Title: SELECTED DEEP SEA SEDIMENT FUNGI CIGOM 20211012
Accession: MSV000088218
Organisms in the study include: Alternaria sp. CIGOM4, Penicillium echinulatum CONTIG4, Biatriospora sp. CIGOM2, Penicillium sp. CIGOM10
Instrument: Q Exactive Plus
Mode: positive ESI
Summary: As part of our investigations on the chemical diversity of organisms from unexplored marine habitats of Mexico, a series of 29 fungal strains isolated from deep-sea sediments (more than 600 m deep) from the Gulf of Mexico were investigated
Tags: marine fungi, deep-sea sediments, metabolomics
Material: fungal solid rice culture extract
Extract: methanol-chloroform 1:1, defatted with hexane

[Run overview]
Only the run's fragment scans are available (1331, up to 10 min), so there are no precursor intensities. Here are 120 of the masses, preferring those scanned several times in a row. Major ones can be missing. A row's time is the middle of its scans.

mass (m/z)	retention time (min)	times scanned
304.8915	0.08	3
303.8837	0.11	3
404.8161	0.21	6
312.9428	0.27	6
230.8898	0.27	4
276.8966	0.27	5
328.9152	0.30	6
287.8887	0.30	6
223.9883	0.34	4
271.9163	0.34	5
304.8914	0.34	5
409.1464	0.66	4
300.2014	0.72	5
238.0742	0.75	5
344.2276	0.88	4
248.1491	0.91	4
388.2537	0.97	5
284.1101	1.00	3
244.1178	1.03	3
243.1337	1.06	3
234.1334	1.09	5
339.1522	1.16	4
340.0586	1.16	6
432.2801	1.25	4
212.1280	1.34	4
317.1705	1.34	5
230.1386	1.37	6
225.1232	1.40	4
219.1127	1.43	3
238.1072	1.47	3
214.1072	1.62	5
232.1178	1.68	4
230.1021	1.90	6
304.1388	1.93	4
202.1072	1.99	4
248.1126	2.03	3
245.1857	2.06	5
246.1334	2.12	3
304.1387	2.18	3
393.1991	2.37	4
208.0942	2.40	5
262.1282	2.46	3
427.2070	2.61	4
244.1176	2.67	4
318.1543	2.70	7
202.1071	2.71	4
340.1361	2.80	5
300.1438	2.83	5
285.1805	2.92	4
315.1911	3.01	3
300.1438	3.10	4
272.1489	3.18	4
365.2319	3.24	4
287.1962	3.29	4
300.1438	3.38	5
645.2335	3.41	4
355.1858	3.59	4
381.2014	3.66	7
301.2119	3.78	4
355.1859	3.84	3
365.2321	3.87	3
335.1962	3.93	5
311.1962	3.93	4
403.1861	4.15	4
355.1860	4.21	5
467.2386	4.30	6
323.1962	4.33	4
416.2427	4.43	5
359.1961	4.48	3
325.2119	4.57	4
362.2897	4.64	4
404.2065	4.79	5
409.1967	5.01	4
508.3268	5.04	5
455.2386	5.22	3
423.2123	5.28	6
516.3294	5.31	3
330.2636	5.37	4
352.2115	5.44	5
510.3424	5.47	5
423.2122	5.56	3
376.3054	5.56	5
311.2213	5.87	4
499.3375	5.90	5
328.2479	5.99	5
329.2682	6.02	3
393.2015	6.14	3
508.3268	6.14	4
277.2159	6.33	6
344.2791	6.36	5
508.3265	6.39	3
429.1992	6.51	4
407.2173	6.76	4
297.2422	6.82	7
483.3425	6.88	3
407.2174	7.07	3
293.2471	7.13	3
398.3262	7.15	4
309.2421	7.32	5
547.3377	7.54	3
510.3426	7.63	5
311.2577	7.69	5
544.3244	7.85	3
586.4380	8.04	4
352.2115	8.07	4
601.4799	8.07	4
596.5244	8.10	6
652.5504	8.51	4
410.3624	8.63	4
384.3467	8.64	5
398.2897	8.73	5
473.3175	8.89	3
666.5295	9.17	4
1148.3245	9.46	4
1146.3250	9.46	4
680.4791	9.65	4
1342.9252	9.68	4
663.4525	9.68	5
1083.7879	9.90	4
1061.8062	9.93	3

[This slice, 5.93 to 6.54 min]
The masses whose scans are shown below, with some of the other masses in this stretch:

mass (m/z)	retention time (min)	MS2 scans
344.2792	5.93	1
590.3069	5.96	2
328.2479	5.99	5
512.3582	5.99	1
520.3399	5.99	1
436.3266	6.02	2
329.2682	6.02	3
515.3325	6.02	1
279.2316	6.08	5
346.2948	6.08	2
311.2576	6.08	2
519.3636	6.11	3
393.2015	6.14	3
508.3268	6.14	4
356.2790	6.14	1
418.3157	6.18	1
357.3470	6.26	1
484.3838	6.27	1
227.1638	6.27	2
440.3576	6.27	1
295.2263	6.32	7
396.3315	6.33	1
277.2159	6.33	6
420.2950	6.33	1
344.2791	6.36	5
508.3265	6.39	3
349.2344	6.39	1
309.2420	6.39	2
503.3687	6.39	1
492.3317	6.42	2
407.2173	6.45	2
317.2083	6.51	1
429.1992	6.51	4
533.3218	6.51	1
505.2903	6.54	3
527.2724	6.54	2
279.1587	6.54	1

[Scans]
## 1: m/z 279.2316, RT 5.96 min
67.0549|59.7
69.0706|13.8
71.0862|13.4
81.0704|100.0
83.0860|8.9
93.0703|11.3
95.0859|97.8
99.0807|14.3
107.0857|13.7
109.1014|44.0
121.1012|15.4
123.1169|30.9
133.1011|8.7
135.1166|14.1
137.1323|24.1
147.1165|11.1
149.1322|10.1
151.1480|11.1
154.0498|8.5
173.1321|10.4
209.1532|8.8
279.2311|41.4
The ion is C18H31O2+. Estimated probability 1.00. Class: Fatty Acyls.
Peaks:
67.0549: C5H7+
69.0706: C5H9+
71.0862: C5H11+
81.0704: C6H9+ loss of C12H22O2
83.0860: C6H11+ loss of C12H20O2
93.0703: C7H9+ loss of C11H22O2
95.0859: C7H11+ loss of C11H20O2
99.0807: C6H11O+ loss of C12H20O
107.0857: C8H11+ loss of C10H20O2
109.1014: C8H13+ loss of C10H18O2
121.1012: C9H13+ loss of C9H18O2
123.1169: C9H15+ loss of C9H16O2
133.1011: C10H13+ loss of C8H18O2
135.1166: C10H15+ loss of C8H16O2
137.1323: C10H17+ loss of C8H14O2
147.1165: C11H15+ loss of C7H16O2
149.1322: C11H17+ loss of C7H14O2
151.1480: C11H19+ loss of C7H12O2
209.1532: C13H21O2+ loss of C5H10
279.2311: precursor

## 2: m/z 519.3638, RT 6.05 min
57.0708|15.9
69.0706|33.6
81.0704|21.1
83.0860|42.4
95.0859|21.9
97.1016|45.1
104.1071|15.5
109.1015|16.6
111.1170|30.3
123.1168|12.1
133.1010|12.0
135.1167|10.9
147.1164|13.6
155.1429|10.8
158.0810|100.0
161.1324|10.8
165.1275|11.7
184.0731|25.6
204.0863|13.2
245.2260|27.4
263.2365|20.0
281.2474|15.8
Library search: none. No confident formula. By mass alone: 165.1275 C11H17O+, 161.1324 C12H17+, 135.1167 C10H15+, 133.1010 C10H13+, 123.1168 C9H15+, 111.1170 C8H15+, 109.1015 C8H13+, 104.1071 C5H14NO+, 97.1016 C7H13+, 95.0859 C7H11+, 83.0860 C6H11+, 81.0704 C6H9+. Often a marker: 104.1071 (choline); isomers are possible.

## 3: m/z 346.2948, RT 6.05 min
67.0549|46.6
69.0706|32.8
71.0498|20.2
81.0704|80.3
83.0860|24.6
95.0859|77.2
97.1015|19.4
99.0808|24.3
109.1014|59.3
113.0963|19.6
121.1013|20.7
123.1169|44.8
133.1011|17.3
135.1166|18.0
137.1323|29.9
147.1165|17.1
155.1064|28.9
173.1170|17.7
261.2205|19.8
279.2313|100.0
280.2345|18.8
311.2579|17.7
Ion C19H40NO4+, likely [M+NH4]+ of C19H36O4; structure open. Estimated probability 0.91.
Peaks:
67.0549: C5H7+
69.0706: C5H9+
71.0498: C4H7O+
81.0704: C6H9+
83.0860: C6H11+
95.0859: C7H11+
97.1015: C7H13+
99.0808: C6H11O+
109.1014: C8H13+
113.0963: C7H13O+
121.1013: C9H13+
123.1169: C9H15+
133.1011: C10H13+
135.1166: C10H15+
137.1323: C10H17+
147.1165: C11H15+
155.1064: C9H15O2+
173.1170: C9H17O3+ loss of C10H23NO
311.2579: C19H35O3+ loss of H2O + NH3

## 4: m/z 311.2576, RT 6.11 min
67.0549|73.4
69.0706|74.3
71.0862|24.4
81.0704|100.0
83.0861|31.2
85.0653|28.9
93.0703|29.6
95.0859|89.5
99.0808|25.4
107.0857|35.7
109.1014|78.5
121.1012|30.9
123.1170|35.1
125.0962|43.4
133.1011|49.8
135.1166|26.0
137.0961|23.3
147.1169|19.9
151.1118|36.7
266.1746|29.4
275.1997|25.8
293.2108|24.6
Comes out with scan 3, and the two masses fit one molecule, C19H36O4, as [M+NH4]+ there and [M+H-H2O]+ here. The ion is then C19H35O3+.
Peaks:
67.0549: C5H7+
69.0706: C5H9+
71.0862: C5H11+
81.0704: C6H9+
83.0861: C6H11+
85.0653: C5H9O+
93.0703: C7H9+
95.0859: C7H11+
99.0808: C6H11O+
107.0857: C8H11+
109.1014: C8H13+
121.1012: C9H13+ loss of C10H22O3
123.1170: C9H15+ loss of C10H20O3
125.0962: C8H13O+ loss of C11H22O2
133.1011: C10H13+
135.1166: C10H15+ loss of C9H20O3
147.1169: C11H15+

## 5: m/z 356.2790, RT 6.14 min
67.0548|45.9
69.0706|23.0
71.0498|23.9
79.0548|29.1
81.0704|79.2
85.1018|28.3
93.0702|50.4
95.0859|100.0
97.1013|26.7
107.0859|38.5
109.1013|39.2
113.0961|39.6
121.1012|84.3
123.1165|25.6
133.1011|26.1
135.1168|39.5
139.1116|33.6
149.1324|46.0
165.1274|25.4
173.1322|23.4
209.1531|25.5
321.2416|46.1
Ion C20H38NO4+, likely [M+NH4]+ of C20H34O4; structure open. Estimated probability 0.92.
Peaks:
67.0548: C5H7+
69.0706: C5H9+
71.0498: C4H7O+
79.0548: C6H7+
81.0704: C6H9+
85.1018: C6H13+
93.0702: C7H9+
95.0859: C7H11+
97.1013: C7H13+
107.0859: C8H11+
109.1013: C8H13+
113.0961: C7H13O+
121.1012: C9H13+
123.1165: C9H15+
133.1011: C10H13+
135.1168: C10H15+
139.1116: C9H15O+
149.1324: C11H17+
165.1274: C11H17O+ loss of C9H21NO3
173.1322: C13H17+
209.1531: C13H21O2+ loss of C7H17NO2

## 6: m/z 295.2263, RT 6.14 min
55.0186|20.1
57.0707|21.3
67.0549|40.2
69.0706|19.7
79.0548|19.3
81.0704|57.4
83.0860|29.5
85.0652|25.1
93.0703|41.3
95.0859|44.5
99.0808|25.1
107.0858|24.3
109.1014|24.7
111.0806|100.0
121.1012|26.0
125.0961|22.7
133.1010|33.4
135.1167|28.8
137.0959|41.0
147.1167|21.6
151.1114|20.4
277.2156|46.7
The ion is C18H31O3+. Estimated probability 1.00.
Peaks:
55.0186: C3H3O+
57.0707: C4H9+
67.0549: C5H7+
69.0706: C5H9+
79.0548: C6H7+
81.0704: C6H9+
83.0860: C6H11+
85.0652: C5H9O+
93.0703: C7H9+
95.0859: C7H11+
99.0808: C6H11O+ loss of C12H20O2
107.0858: C8H11+ loss of C10H20O3
109.1014: C8H13+ loss of C10H18O3
111.0806: C7H11O+ loss of C11H20O2
121.1012: C9H13+ loss of C9H18O3
125.0961: C8H13O+ loss of C10H18O2
133.1010: C10H13+ loss of C8H18O3
135.1167: C10H15+ loss of C8H16O3
137.0959: C9H13O+ loss of C9H18O2
147.1167: C11H15+ loss of C7H16O3
151.1114: C10H15O+ loss of C8H16O2

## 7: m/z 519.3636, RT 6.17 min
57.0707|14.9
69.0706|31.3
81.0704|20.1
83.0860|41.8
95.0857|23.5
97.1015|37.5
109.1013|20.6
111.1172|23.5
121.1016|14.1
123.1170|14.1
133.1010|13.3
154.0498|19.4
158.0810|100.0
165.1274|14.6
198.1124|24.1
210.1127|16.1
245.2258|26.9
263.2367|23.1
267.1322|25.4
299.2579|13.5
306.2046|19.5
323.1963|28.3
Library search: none. No confident formula. By mass alone: 165.1274 C11H17O+, 154.0498 C7H8NO3+, 133.1010 C10H13+, 123.1170 C9H15+, 121.1016 C9H13+, 111.1172 C8H15+, 109.1013 C8H13+, 97.1015 C7H13+, 95.0857 C7H11+, 83.0860 C6H11+, 81.0704 C6H9+.

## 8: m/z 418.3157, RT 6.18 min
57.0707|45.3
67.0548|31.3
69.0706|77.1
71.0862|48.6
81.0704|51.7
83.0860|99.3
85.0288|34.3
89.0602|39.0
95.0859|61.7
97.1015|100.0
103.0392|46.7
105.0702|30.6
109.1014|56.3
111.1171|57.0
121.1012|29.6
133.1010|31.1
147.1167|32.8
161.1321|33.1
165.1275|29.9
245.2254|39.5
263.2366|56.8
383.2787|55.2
Ion C22H44NO6+, likely [M+NH4]+ of C22H40O6; structure open. Estimated probability 0.94. Class: Fatty Acyls.
Peaks:
57.0707: C4H9+
67.0548: C5H7+
69.0706: C5H9+
71.0862: C5H11+
81.0704: C6H9+
83.0860: C6H11+
85.0288: C4H5O2+
95.0859: C7H11+
97.1015: C7H13+
103.0392: C4H7O3+
105.0702: C8H9+
109.1014: C8H13+
111.1171: C8H15+
121.1012: C9H13+
133.1010: C10H13+
147.1167: C11H15+
161.1321: C12H17+
165.1275: C11H17O+

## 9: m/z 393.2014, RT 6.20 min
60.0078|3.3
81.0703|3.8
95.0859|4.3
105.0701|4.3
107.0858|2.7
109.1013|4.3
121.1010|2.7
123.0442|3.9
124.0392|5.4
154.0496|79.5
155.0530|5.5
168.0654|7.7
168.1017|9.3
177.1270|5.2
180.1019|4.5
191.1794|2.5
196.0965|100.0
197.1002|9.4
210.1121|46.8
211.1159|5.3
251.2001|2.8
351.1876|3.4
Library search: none. No confident formula. By mass alone: 168.0654 C8H10NO3+, 124.0392 C6H6NO2+.

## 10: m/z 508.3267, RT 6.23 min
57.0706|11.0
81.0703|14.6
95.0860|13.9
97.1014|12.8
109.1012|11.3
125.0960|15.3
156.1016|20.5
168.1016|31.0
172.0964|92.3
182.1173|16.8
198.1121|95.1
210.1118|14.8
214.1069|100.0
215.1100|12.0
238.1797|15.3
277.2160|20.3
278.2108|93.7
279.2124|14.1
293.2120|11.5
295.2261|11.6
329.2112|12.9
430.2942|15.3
Tentative composition C28H46NO7+. Estimated probability 0.63.
Peaks:
57.0706: C4H9+
81.0703: C6H9+
95.0860: C7H11+
97.1014: C7H13+
109.1012: C8H13+
125.0960: C8H13O+
156.1016: C8H14NO2+
168.1016: C9H14NO2+
172.0964: C8H14NO3+
182.1173: C10H16NO2+
198.1121: C10H16NO3+
214.1069: C10H16NO4+
238.1797: C14H24NO2+
277.2160: C18H29O2+
293.2120: C18H29O3+
329.2112: C21H29O3+ loss of C7H17NO4

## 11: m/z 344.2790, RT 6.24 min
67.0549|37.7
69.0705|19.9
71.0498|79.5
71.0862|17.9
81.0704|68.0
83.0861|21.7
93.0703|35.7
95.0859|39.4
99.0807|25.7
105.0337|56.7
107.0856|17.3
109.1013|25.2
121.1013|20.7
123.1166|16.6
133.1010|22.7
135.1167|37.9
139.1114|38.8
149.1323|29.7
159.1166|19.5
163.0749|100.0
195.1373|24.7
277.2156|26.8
Ion C19H38NO4+, likely [M+NH4]+ of C19H34O4; structure open. Estimated probability 0.93.
Peaks:
67.0549: C5H7+
69.0705: C5H9+
71.0498: C4H7O+
71.0862: C5H11+
81.0704: C6H9+
83.0861: C6H11+
93.0703: C7H9+
95.0859: C7H11+
99.0807: C6H11O+
105.0337: C7H5O+
107.0856: C8H11+
109.1013: C8H13+
121.1013: C9H13+
123.1166: C9H15+
133.1010: C10H13+
135.1167: C10H15+
139.1114: C9H15O+
149.1323: C11H17+
159.1166: C12H15+
163.0749: C10H11O2+

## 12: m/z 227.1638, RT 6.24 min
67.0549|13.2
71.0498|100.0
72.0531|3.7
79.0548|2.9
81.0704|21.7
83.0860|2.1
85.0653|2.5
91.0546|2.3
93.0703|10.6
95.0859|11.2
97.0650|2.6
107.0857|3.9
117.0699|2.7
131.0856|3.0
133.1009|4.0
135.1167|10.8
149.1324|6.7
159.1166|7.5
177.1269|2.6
Tentatively the lipid FA 12:2;O methyl ester (C13H22O3, [M+H]+). Estimated probability 0.59.
Peaks:
67.0549: C5H7+ loss of C8H16O3
71.0498: C4H7O+ loss of C9H16O2
81.0704: C6H9+ loss of C7H14O3
93.0703: C7H9+ loss of C6H14O3
95.0859: C7H11+ loss of C6H12O3
133.1009: C10H13+
135.1167: C10H15+ loss of C3H8O3
149.1324: C11H17+ loss of C2H6O3
159.1166: C12H15+

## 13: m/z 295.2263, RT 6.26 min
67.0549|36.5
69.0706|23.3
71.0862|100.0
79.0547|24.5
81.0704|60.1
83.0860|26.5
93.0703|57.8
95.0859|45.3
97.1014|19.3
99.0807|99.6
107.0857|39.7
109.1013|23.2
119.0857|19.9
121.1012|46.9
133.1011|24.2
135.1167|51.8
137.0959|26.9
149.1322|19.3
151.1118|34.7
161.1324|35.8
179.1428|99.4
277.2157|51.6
Ion C18H31O3+, likely [M+H]+ of C18H30O3; structure open. Estimated probability 0.94. Class: Fatty Acyls.
Peaks:
67.0549: C5H7+
69.0706: C5H9+
71.0862: C5H11+
79.0547: C6H7+
81.0704: C6H9+
83.0860: C6H11+
93.0703: C7H9+
95.0859: C7H11+
97.1014: C7H13+ loss of C11H18O3
99.0807: C6H11O+ loss of C12H20O2
107.0857: C8H11+ loss of C10H20O3
109.1013: C8H13+ loss of C10H18O3
119.0857: C9H11+ loss of C9H20O3
121.1012: C9H13+ loss of C9H18O3
133.1011: C10H13+ loss of C8H18O3
135.1167: C10H15+ loss of C8H16O3
137.0959: C9H13O+ loss of C9H18O2
149.1322: C11H17+ loss of C7H14O3
151.1118: C10H15O+ loss of C8H16O2
161.1324: C12H17+ loss of C6H14O3
179.1428: C12H19O+ loss of C6H12O2

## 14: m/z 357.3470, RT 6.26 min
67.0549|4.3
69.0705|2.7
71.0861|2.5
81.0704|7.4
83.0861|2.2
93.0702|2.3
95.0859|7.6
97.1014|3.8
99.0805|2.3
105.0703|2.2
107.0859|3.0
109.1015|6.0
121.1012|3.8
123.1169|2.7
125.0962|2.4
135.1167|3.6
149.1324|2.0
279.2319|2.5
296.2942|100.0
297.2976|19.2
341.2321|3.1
Ion C21H45N2O2+, likely [M+H]+ of C21H44N2O2; structure open.

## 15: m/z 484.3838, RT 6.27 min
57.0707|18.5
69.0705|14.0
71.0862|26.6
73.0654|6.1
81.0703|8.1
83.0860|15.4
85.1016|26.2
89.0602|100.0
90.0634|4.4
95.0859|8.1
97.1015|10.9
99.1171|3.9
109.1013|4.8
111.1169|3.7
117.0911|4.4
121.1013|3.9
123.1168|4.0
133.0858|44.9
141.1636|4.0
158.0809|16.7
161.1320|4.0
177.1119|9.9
Tentatively CCCCCCCCCCOCCOCCOCCOCCOCCOCCOCCO or a related isomer (C24H50O8, [M+NH4]+). Estimated probability 0.62. Class: Organooxygen compounds. This scan alone may not settle the call.
Peaks:
57.0707: C4H9+
69.0705: C5H9+
71.0862: C5H11+
73.0654: C4H9O+
81.0703: C6H9+
83.0860: C6H11+
85.1016: C6H13+
89.0602: C4H9O2+
95.0859: C7H11+
97.1015: C7H13+
109.1013: C8H13+
117.0911: C6H13O2+
133.0858: C6H13O3+
141.1636: C10H21+
158.0809: C7H12NO3+
161.1320: C12H17+
177.1119: C8H17O4+

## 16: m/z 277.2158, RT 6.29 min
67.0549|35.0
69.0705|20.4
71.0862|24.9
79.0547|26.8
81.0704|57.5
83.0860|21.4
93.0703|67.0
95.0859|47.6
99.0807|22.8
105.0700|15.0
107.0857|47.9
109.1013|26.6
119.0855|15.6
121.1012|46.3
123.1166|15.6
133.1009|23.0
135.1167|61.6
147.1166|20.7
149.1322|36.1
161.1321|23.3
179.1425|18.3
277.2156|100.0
The ion is C18H29O2+. Estimated probability 1.00.
Peaks:
67.0549: C5H7+
69.0705: C5H9+
71.0862: C5H11+
79.0547: C6H7+ loss of C12H22O2
81.0704: C6H9+ loss of C12H20O2
83.0860: C6H11+ loss of C12H18O2
93.0703: C7H9+ loss of C11H20O2
95.0859: C7H11+ loss of C11H18O2
99.0807: C6H11O+ loss of C12H18O
105.0700: C8H9+ loss of C10H20O2
107.0857: C8H11+ loss of C10H18O2
109.1013: C8H13+ loss of C10H16O2
119.0855: C9H11+ loss of C9H18O2
121.1012: C9H13+ loss of C9H16O2
123.1166: C9H15+ loss of C9H14O2
133.1009: C10H13+ loss of C8H16O2
135.1167: C10H15+ loss of C8H14O2
147.1166: C11H15+ loss of C7H14O2
149.1322: C11H17+ loss of C7H12O2
161.1321: C12H17+ loss of C6H12O2
179.1425: C12H19O+ loss of C6H10O
277.2156: precursor

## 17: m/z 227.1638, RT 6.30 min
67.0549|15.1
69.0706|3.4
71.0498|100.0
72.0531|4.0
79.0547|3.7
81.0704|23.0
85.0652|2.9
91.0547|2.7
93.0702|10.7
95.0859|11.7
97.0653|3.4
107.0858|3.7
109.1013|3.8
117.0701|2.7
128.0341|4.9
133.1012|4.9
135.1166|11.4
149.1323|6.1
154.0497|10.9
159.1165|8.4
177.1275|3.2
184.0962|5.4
Tentatively the lipid FA 12:2;O methyl ester (C13H22O3, [M+H]+). Estimated probability 0.58.
Peaks:
67.0549: C5H7+ loss of C8H16O3
71.0498: C4H7O+ loss of C9H16O2
81.0704: C6H9+ loss of C7H14O3
93.0702: C7H9+ loss of C6H14O3
95.0859: C7H11+ loss of C6H12O3
133.1012: C10H13+
135.1166: C10H15+ loss of C3H8O3
149.1323: C11H17+ loss of C2H6O3
159.1165: C12H15+

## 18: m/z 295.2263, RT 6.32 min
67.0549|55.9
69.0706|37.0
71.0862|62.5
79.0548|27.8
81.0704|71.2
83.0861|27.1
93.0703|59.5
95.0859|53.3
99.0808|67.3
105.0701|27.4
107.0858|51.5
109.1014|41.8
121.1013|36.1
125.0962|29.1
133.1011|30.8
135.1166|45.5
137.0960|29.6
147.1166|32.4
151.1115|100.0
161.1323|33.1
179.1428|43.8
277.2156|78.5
Ion C18H31O3+, likely [M+H]+ of C18H30O3; structure open. Estimated probability 0.82. Class: Fatty Acyls.
Peaks:
67.0549: C5H7+
69.0706: C5H9+
71.0862: C5H11+
79.0548: C6H7+
81.0704: C6H9+
83.0861: C6H11+
93.0703: C7H9+
95.0859: C7H11+
99.0808: C6H11O+ loss of C12H20O2
105.0701: C8H9+ loss of C10H22O3
107.0858: C8H11+ loss of C10H20O3
109.1014: C8H13+ loss of C10H18O3
121.1013: C9H13+ loss of C9H18O3
125.0962: C8H13O+ loss of C10H18O2
133.1011: C10H13+ loss of C8H18O3
135.1166: C10H15+ loss of C8H16O3
137.0960: C9H13O+ loss of C9H18O2
147.1166: C11H15+ loss of C7H16O3
151.1115: C10H15O+ loss of C8H16O2
161.1323: C12H17+ loss of C6H14O3
179.1428: C12H19O+ loss of C6H12O2

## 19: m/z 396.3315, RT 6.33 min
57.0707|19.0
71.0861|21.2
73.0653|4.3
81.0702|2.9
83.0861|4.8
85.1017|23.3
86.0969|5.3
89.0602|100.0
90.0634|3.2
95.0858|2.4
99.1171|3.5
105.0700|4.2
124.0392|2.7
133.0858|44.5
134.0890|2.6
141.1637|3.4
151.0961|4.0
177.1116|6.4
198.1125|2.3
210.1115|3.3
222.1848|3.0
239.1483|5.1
Tentatively 2-[2-[2-[2-(2-decoxyethoxy)ethoxy]ethoxy]ethoxy]ethanol, CCCCCCCCCCOCCOCCOCCOCCOCCO or a related isomer (C20H42O6, [M+NH4]+). Estimated probability 0.51. Class: Organooxygen compounds.
Peaks:
57.0707: C4H9+
71.0861: C5H11+
73.0653: C4H9O+
83.0861: C6H11+
85.1017: C6H13+
89.0602: C4H9O2+
105.0700: C8H9+
133.0858: C6H13O3+
151.0961: C6H15O4+
177.1116: C8H17O4+

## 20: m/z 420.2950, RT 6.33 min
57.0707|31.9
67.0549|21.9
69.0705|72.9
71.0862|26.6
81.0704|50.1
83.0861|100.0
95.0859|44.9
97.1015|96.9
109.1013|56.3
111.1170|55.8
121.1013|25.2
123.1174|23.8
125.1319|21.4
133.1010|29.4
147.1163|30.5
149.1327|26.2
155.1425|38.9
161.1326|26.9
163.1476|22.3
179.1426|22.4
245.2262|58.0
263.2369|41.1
Ion C21H42NO7+, likely [M+NH4]+ of C21H38O7; structure open. Estimated probability 0.90.
Peaks:
57.0707: C4H9+
67.0549: C5H7+
69.0705: C5H9+
71.0862: C5H11+
81.0704: C6H9+
83.0861: C6H11+
95.0859: C7H11+
97.1015: C7H13+
109.1013: C8H13+
111.1170: C8H15+
121.1013: C9H13+
123.1174: C9H15+
125.1319: C9H17+
133.1010: C10H13+
147.1163: C11H15+
149.1327: C11H17+
155.1425: C10H19O+
161.1326: C12H17+
163.1476: C12H19+
179.1426: C12H19O+
245.2262: C18H29+
263.2369: C18H31O+

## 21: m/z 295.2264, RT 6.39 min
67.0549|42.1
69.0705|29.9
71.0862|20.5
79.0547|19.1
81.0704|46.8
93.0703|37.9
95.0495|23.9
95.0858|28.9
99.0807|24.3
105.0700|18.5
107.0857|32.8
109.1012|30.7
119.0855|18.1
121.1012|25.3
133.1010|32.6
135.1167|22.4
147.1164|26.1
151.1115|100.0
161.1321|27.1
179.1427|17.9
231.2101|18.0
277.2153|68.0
Ion C18H31O3+, likely [M+H]+ of C18H30O3; structure open. Estimated probability 0.99. Class: Fatty Acyls.
Peaks:
67.0549: C5H7+
69.0705: C5H9+
71.0862: C5H11+
79.0547: C6H7+
81.0704: C6H9+
93.0703: C7H9+
95.0495: C6H7O+
95.0858: C7H11+
99.0807: C6H11O+ loss of C12H20O2
105.0700: C8H9+ loss of C10H22O3
107.0857: C8H11+ loss of C10H20O3
109.1012: C8H13+ loss of C10H18O3
119.0855: C9H11+ loss of C9H20O3
121.1012: C9H13+ loss of C9H18O3
133.1010: C10H13+ loss of C8H18O3
135.1167: C10H15+ loss of C8H16O3
147.1164: C11H15+ loss of C7H16O3
151.1115: C10H15O+ loss of C8H16O2
161.1321: C12H17+ loss of C6H14O3
179.1427: C12H19O+ loss of C6H12O2

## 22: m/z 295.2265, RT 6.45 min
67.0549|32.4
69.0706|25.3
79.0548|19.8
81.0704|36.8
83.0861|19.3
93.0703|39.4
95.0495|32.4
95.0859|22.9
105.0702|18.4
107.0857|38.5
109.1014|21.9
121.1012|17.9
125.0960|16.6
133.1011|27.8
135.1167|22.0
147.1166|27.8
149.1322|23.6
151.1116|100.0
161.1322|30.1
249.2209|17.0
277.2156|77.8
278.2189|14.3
Ion C18H31O3+, likely [M+H]+ of C18H30O3; structure open. Estimated probability 0.99. Class: Fatty Acyls.
Peaks:
67.0549: C5H7+
69.0706: C5H9+
79.0548: C6H7+
81.0704: C6H9+
83.0861: C6H11+
93.0703: C7H9+
95.0495: C6H7O+
95.0859: C7H11+
105.0702: C8H9+ loss of C10H22O3
107.0857: C8H11+ loss of C10H20O3
109.1014: C8H13+ loss of C10H18O3
121.1012: C9H13+ loss of C9H18O3
125.0960: C8H13O+ loss of C10H18O2
133.1011: C10H13+ loss of C8H18O3
135.1167: C10H15+ loss of C8H16O3
147.1166: C11H15+ loss of C7H16O3
149.1322: C11H17+ loss of C7H14O3
151.1116: C10H15O+ loss of C8H16O2
161.1322: C12H17+ loss of C6H14O3
249.2209: C17H29O+ loss of CH2O2

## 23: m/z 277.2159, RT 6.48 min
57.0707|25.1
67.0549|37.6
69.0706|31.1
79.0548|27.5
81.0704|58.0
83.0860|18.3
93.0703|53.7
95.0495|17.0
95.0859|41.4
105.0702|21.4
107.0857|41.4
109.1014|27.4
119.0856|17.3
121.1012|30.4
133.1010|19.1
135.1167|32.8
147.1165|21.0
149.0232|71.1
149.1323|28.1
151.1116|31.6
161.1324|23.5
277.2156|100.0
The ion is C18H29O2+. May be an in-source fragment. Estimated probability 1.00.
Peaks:
57.0707: C4H9+
67.0549: C5H7+
69.0706: C5H9+
79.0548: C6H7+ loss of C12H22O2
81.0704: C6H9+ loss of C12H20O2
83.0860: C6H11+ loss of C12H18O2
93.0703: C7H9+ loss of C11H20O2
95.0495: C6H7O+ loss of C12H22O
95.0859: C7H11+ loss of C11H18O2
105.0702: C8H9+ loss of C10H20O2
107.0857: C8H11+ loss of C10H18O2
109.1014: C8H13+ loss of C10H16O2
119.0856: C9H11+ loss of C9H18O2
121.1012: C9H13+ loss of C9H16O2
133.1010: C10H13+ loss of C8H16O2
135.1167: C10H15+ loss of C8H14O2
147.1165: C11H15+ loss of C7H14O2
149.1323: C11H17+ loss of C7H12O2
151.1116: C10H15O+ loss of C8H14O
161.1324: C12H17+ loss of C6H12O2
277.2156: precursor

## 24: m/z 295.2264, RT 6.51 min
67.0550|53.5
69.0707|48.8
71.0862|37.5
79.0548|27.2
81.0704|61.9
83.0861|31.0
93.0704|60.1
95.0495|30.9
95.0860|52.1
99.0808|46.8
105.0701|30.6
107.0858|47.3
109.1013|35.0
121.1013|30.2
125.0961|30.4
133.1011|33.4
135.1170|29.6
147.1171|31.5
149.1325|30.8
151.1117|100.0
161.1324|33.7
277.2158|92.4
Ion C18H31O3+, likely [M+H]+ of C18H30O3; structure open. Estimated probability 0.99. Class: Fatty Acyls.
Peaks:
67.0550: C5H7+
69.0707: C5H9+
71.0862: C5H11+
79.0548: C6H7+
81.0704: C6H9+
83.0861: C6H11+
93.0704: C7H9+
95.0495: C6H7O+
95.0860: C7H11+
99.0808: C6H11O+ loss of C12H20O2
105.0701: C8H9+ loss of C10H22O3
107.0858: C8H11+ loss of C10H20O3
109.1013: C8H13+ loss of C10H18O3
121.1013: C9H13+ loss of C9H18O3
125.0961: C8H13O+ loss of C10H18O2
133.1011: C10H13+ loss of C8H18O3
135.1170: C10H15+ loss of C8H16O3
147.1171: C11H15+ loss of C7H16O3
149.1325: C11H17+ loss of C7H14O3
151.1117: C10H15O+ loss of C8H16O2
161.1324: C12H17+ loss of C6H14O3
277.2158: C18H29O2+ loss of H2O

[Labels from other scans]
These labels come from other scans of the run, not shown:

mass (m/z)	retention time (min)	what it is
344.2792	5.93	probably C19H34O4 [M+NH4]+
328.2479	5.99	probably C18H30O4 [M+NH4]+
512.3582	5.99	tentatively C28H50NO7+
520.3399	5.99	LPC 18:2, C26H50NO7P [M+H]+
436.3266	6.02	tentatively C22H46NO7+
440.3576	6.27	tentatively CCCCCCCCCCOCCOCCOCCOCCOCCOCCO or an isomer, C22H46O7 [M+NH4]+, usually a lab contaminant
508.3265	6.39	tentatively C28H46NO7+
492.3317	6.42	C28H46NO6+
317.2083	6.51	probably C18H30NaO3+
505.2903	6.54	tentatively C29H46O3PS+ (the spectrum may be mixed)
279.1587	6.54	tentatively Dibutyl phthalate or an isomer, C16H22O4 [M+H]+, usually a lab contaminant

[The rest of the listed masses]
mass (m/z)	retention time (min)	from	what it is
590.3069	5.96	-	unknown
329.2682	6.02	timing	probably [M+H]+ of the molecule that gives 346.2948 (C19H36O4)
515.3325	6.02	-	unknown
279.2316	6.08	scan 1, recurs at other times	C18H31O2+ (perhaps background, or a peak's tail)
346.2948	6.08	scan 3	probably C19H36O4 [M+NH4]+
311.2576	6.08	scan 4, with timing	probably [M+H-H2O]+ of the molecule that gives 346.2948 (C19H36O4)
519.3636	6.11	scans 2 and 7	unknown
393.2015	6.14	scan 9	unknown
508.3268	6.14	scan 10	tentatively C28H46NO7+
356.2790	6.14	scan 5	probably C20H34O4 [M+NH4]+
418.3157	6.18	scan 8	probably C22H40O6 [M+NH4]+
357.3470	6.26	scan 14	probably C21H44N2O2 [M+H]+
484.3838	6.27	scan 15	tentatively CCCCCCCCCCOCCOCCOCCOCCOCCOCCOCCO or an isomer, C24H50O8 [M+NH4]+, usually a lab contaminant
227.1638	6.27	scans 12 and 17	tentatively FA 12:2;O methyl ester, C13H22O3 [M+H]+
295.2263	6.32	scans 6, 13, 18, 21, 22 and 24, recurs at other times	probably C18H30O3 [M+H]+ (perhaps background, or a peak's tail)
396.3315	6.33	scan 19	tentatively 2-[2-[2-[2-(2-decoxyethoxy)ethoxy]ethoxy]ethoxy]ethanol or an isomer, C20H42O6 [M+NH4]+, usually a lab contaminant
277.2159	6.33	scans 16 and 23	C18H29O2+
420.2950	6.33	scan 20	probably C21H38O7 [M+NH4]+
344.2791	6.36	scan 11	probably C19H34O4 [M+NH4]+
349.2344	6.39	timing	probably [M+Na]+ of the molecule that gives 344.2791 (C19H34O4)
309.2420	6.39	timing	probably [M+H-H2O]+ of the molecule that gives 344.2791 (C19H34O4)
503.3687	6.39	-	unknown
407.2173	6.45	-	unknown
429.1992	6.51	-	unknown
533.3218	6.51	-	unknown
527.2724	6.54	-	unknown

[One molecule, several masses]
- At 6.08 min, 3 masses probably come from one molecule, C19H36O4: 346.2948 [M+NH4]+, 329.2682 [M+H]+ and 311.2576 [M+H-H2O]+.
- At 6.36 min, 3 masses probably come from one molecule, C19H34O4: 344.2791 [M+NH4]+, 349.2344 [M+Na]+ and 309.2420 [M+H-H2O]+.